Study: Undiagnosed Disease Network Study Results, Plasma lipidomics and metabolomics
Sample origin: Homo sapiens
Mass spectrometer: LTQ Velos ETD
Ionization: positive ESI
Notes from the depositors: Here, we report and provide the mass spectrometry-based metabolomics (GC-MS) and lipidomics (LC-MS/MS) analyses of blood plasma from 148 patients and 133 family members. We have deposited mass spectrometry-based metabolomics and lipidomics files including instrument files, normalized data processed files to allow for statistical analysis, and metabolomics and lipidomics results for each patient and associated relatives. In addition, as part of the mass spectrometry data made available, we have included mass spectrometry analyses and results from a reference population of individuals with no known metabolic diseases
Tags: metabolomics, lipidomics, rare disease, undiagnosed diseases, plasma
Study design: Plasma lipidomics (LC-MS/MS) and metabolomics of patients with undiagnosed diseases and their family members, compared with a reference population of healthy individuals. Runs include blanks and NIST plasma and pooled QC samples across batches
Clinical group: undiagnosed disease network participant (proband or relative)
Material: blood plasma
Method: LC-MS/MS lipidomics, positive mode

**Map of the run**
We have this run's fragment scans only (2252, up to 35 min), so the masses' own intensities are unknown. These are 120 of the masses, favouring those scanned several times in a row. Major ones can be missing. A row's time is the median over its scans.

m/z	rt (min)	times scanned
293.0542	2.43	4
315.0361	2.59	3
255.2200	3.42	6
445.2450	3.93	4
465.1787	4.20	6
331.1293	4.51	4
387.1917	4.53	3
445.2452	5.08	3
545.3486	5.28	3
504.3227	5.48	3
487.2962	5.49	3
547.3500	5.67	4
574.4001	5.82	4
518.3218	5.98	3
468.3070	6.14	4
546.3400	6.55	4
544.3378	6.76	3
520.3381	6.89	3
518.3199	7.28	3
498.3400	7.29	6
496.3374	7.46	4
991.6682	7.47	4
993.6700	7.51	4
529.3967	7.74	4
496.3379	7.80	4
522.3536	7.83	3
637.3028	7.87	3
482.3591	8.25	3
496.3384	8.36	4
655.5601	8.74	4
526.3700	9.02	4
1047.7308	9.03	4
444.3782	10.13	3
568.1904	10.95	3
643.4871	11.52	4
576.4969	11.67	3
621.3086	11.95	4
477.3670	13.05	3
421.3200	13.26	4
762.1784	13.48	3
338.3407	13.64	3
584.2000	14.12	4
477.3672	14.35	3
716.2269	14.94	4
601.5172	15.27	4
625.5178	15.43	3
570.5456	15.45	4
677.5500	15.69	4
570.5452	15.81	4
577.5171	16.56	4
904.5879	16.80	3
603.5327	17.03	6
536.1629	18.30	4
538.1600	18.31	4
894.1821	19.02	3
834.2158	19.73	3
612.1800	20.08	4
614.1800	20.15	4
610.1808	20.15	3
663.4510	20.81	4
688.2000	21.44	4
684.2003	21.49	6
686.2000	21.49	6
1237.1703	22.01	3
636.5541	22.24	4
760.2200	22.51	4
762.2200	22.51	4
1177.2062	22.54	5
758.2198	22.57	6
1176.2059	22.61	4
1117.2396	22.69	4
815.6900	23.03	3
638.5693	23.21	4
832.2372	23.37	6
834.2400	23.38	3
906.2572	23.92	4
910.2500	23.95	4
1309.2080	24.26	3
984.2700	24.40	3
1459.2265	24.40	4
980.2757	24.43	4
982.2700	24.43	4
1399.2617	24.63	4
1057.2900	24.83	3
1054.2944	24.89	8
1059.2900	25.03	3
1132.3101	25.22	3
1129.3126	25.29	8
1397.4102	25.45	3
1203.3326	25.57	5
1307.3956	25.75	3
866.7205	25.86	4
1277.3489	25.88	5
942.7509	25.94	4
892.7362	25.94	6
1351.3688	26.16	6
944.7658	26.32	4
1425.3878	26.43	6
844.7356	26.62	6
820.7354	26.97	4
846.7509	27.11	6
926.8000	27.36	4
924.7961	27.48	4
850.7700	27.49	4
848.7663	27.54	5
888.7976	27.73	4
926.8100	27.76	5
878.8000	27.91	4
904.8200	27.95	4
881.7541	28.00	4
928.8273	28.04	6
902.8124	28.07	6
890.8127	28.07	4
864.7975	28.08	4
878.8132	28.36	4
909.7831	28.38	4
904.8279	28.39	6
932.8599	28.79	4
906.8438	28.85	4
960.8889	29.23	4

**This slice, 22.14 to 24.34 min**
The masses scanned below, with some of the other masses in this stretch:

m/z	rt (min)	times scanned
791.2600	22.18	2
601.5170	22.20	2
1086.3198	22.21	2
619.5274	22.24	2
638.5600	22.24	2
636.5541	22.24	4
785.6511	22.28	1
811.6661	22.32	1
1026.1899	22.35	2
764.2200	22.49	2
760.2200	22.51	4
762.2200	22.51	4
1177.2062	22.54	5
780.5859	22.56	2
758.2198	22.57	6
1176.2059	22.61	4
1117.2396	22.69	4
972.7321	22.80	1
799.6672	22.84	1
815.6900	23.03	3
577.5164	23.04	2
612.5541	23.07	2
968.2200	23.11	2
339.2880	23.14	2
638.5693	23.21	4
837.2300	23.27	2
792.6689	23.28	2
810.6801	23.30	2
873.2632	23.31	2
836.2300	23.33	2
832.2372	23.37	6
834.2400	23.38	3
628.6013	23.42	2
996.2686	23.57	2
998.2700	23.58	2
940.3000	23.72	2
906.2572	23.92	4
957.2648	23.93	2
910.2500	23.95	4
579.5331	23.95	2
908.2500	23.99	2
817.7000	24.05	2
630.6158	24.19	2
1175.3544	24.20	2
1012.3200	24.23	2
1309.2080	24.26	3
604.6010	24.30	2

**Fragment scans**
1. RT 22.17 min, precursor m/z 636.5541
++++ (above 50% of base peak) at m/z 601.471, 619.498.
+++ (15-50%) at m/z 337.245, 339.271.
Ion formula probably C39H74NO5+. This scan alone may not settle the call. Some main peaks are unassigned, so the spectrum may be mixed.

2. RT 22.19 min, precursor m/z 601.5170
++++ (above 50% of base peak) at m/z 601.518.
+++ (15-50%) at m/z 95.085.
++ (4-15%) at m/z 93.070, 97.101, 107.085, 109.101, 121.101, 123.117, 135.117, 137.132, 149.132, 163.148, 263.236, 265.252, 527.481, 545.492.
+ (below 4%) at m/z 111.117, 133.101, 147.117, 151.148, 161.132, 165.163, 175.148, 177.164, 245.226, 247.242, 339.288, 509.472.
Ion formula probably C39H69O4+.
Fragment ions:
  93.070 = C7H9+
  95.085 = C7H11+
  97.101 = C7H13+
  107.085 = C8H11+
  109.101 = C8H13+
  111.117 = C8H15+
  121.101 = C9H13+
  123.117 = C9H15+
  133.101 = C10H13+
  135.117 = C10H15+
  137.132 = C10H17+
  147.117 = C11H15+
  149.132 = C11H17+
  151.148 = C11H19+
  161.132 = C12H17+
  163.148 = C12H19+
  165.163 = C12H21+
  175.148 = C13H19+
  177.164 = C13H21+
  245.226 = C18H29+
  247.242 = C18H31+
  263.236 = C18H31O+
  265.252 = C18H33O+
  339.288 = C21H39O3+
  509.472 = C36H61O+ loss of C3H8O3
  527.481 = C36H63O2+ loss of C3H6O2
  545.492 = C36H65O3+ loss of C3H4O
  601.518 = C39H69O4+ (precursor)

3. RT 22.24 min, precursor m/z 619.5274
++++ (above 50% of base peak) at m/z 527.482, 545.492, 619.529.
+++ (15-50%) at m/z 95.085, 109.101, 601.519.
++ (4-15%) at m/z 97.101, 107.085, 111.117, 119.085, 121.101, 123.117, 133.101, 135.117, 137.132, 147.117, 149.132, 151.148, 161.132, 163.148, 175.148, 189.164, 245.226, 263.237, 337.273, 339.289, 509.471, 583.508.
Ion C39H71O5+, likely [M+H]+ of C39H70O5; structure open.
Fragment ions:
  95.085 = C7H11+
  97.101 = C7H13+
  107.085 = C8H11+
  109.101 = C8H13+
  111.117 = C8H15+
  119.085 = C9H11+
  121.101 = C9H13+
  123.117 = C9H15+
  133.101 = C10H13+
  135.117 = C10H15+
  137.132 = C10H17+
  147.117 = C11H15+
  149.132 = C11H17+
  151.148 = C11H19+
  161.132 = C12H17+
  163.148 = C12H19+
  175.148 = C13H19+
  189.164 = C14H21+
  245.226 = C18H29+
  263.237 = C18H31O+
  337.273 = C21H37O3+
  339.289 = C21H39O3+
  509.471 = C36H61O+
  527.482 = C36H63O2+ loss of C3H8O3
  545.492 = C36H65O3+ loss of C3H6O2
  583.508 = C39H67O3+ loss of 2 H2O
  601.519 = C39H69O4+ loss of H2O
  619.529 = C39H71O5+ (precursor)

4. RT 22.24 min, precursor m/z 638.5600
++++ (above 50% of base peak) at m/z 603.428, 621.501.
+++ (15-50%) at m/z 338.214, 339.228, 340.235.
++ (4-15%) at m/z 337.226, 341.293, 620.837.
Ion formula probably C39H74NO5+. What was isolated is the M+2 isotope of that ion.

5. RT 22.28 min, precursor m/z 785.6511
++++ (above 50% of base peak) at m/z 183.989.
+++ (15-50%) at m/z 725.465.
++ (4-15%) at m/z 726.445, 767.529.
Ion formula probably C45H90N2O6P+. This scan alone may not settle the call.

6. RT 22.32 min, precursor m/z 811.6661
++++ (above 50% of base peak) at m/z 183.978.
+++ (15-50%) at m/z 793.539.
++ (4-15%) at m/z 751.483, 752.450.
Ion formula probably C47H92N2O6P+. This scan alone may not settle the call. Some main peaks are unassigned, so the spectrum may be mixed.

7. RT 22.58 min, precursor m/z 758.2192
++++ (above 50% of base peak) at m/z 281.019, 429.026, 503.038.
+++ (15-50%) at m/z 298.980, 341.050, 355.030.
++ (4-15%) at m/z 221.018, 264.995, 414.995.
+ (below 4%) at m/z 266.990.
Reads as siloxane background ion. This scan alone may not settle the call.

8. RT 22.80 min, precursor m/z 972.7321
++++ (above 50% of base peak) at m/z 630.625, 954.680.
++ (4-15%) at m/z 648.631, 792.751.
Ion formula probably C54H102NO13+. Some main peaks are unassigned, so the spectrum may be mixed.

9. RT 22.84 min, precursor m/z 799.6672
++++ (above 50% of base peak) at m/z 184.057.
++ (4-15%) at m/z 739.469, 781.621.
Ion formula probably C46H92N2O6P+. This scan alone may not settle the call. Some main peaks are unassigned, so the spectrum may be mixed.

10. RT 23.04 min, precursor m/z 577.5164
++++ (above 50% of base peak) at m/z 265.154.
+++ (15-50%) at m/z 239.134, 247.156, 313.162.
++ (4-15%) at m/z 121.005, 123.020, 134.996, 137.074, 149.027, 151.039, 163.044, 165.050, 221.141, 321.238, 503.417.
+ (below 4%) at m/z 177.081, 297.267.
Ion formula C37H69O4+; adduct and structure open. This scan alone may not settle the call. Some main peaks are unassigned, so the spectrum may be mixed.

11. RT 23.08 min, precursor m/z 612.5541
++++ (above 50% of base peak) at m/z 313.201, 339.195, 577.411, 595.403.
Ion formula probably C37H74NO5+.

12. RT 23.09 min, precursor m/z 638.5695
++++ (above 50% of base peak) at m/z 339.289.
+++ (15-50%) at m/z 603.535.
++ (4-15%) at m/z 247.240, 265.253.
Level 3: DG 18:1_18:1 | C39H72O5 | [M+NH4]+. Chain lengths come from the fragments; sn-positions and double-bond positions are open.
Fragment ions:
  265.253 = C18H33O+
  339.289 = C21H39O3+
  603.535 = C39H71O4+ loss of H2O + NH3

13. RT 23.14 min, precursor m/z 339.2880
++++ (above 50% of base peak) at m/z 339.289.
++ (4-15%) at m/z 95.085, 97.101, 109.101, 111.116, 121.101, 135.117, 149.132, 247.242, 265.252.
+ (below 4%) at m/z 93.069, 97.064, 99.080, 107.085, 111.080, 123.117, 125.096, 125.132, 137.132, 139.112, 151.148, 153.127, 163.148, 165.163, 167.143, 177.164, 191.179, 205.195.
Ion formula C21H39O3+; adduct and structure open. Possibly formed in the source.
Fragment ions:
  93.069 = C7H9+
  95.085 = C7H11+
  97.064 = C6H9O+
  97.101 = C7H13+
  99.080 = C6H11O+
  107.085 = C8H11+
  109.101 = C8H13+
  111.080 = C7H11O+
  111.116 = C8H15+
  121.101 = C9H13+
  123.117 = C9H15+
  125.096 = C8H13O+
  125.132 = C9H17+
  135.117 = C10H15+
  137.132 = C10H17+
  139.112 = C9H15O+
  149.132 = C11H17+
  151.148 = C11H19+
  153.127 = C10H17O+
  163.148 = C12H19+
  165.163 = C12H21+
  167.143 = C11H19O+
  177.164 = C13H21+
  191.179 = C14H23+
  205.195 = C15H25+
  247.242 = C18H31+ loss of C3H8O3
  265.252 = C18H33O+ loss of C3H6O2
  339.289 = C21H39O3+ (precursor)

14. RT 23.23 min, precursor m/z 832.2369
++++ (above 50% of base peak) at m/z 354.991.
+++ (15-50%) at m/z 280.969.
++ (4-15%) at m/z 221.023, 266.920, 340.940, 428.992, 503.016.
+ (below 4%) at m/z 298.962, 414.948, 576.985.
Reads as siloxane background ion. This scan alone may not settle the call.

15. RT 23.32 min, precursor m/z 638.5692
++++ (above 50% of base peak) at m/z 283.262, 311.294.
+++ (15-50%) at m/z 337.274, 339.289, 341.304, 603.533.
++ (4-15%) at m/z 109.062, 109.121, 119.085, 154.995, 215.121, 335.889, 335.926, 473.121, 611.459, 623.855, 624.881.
Level 3: DG 36:2 | C39H72O5 | [M+NH4]+.
Fragment ions:
  119.085 = C9H11+
  283.262 = C18H35O2+
  311.294 = C20H39O2+
  337.274 = C21H37O3+
  339.289 = C21H39O3+
  341.304 = C21H41O3+
  603.533 = C39H71O4+ loss of H2O + NH3

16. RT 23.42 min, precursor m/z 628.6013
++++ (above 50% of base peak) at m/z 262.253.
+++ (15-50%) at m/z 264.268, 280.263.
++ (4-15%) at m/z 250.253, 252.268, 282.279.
Cer 42:3;O2, C42H79NO3, [M+H-H2O]+; ceramide by its class-specific fragments.
Fragment ions:
  250.253 = C17H32N+
  252.268 = C17H34N+
  262.253 = C18H32N+
  264.268 = C18H34N+
  280.263 = C18H34NO+
  282.279 = C18H36NO+

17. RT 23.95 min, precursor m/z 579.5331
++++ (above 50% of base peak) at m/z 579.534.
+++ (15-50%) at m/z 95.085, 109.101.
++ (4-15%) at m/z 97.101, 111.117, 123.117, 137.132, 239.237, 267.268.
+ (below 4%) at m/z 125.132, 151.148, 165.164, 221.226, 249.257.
Ion formula C37H71O4+; adduct and structure open. Class: Glycerolipids.
Fragment ions:
  95.085 = C7H11+
  97.101 = C7H13+
  109.101 = C8H13+
  111.117 = C8H15+
  123.117 = C9H15+
  125.132 = C9H17+
  137.132 = C10H17+
  151.148 = C11H19+
  165.164 = C12H21+
  221.226 = C16H29+
  239.237 = C16H31O+
  249.257 = C18H33+
  267.268 = C18H35O+
  579.534 = C37H71O4+ (precursor)

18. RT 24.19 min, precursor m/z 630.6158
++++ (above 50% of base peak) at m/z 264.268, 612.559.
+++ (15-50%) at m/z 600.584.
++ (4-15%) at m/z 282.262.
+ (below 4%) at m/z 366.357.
ceramide; Cer 18:1;O2/24:1; C42H81NO3; [M+H-H2O]+.
Fragment ions:
  264.268 = C18H34N+
  600.584 = C41H76O2+•

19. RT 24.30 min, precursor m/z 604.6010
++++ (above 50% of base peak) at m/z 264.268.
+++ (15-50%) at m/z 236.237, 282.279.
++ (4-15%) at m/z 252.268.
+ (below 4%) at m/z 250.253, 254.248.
Cer 18:1;O2/22:0, C40H79NO3, [M+H-H2O]+; ceramide by its class-specific fragments.
Fragment ions:
  236.237 = C16H30N+
  252.268 = C17H34N+
  264.268 = C18H34N+
  282.279 = C18H36NO+

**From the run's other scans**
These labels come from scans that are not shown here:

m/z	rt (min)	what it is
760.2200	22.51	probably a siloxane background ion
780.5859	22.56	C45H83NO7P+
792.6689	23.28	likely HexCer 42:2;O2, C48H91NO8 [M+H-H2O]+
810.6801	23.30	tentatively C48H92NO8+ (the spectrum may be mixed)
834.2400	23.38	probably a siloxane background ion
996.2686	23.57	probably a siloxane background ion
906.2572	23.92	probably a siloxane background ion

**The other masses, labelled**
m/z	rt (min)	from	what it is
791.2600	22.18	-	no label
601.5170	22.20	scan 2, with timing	probably [M+H-H2O]+ of the molecule that gives 619.5274 (C39H70O5)
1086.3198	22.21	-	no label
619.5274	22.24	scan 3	probably C39H70O5 [M+H]+
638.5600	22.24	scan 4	perhaps an isotope peak of C39H74NO5+
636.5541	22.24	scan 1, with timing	probably [M+NH4]+ of the molecule that gives 619.5274 (C39H70O5)
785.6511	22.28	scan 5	tentatively C45H90N2O6P+
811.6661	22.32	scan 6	tentatively C47H92N2O6P+ (the spectrum may be mixed)
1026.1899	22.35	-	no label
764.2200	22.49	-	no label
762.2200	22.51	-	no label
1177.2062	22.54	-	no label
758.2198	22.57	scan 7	probably a siloxane background ion
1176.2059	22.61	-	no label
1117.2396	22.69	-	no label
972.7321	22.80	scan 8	tentatively C54H102NO13+ (the spectrum may be mixed)
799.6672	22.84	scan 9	tentatively C46H92N2O6P+ (the spectrum may be mixed)
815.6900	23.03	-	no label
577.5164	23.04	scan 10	probably C37H69O4+ (the spectrum may be mixed)
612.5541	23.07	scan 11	tentatively C37H74NO5+
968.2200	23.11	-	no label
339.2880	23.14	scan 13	C21H39O3+
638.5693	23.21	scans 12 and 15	DG 18:1_18:1, C39H72O5 [M+NH4]+
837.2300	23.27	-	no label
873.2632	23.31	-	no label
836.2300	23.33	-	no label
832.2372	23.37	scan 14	probably a siloxane background ion
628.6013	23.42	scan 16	Cer 42:3;O2, C42H79NO3 [M+H-H2O]+
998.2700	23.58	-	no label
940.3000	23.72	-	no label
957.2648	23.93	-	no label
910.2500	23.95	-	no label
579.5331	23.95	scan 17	C37H71O4+
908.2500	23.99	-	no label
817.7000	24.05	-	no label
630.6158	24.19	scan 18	Cer 18:1;O2/24:1, C42H81NO3 [M+H-H2O]+
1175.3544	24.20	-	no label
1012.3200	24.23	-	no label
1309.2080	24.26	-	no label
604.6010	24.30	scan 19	Cer 18:1;O2/22:0, C40H79NO3 [M+H-H2O]+

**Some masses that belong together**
- At 22.24 min, 3 masses probably come from one molecule, C39H70O5: 619.5274 [M+H]+, 636.5541 [M+NH4]+ and 601.5170 [M+H-H2O]+.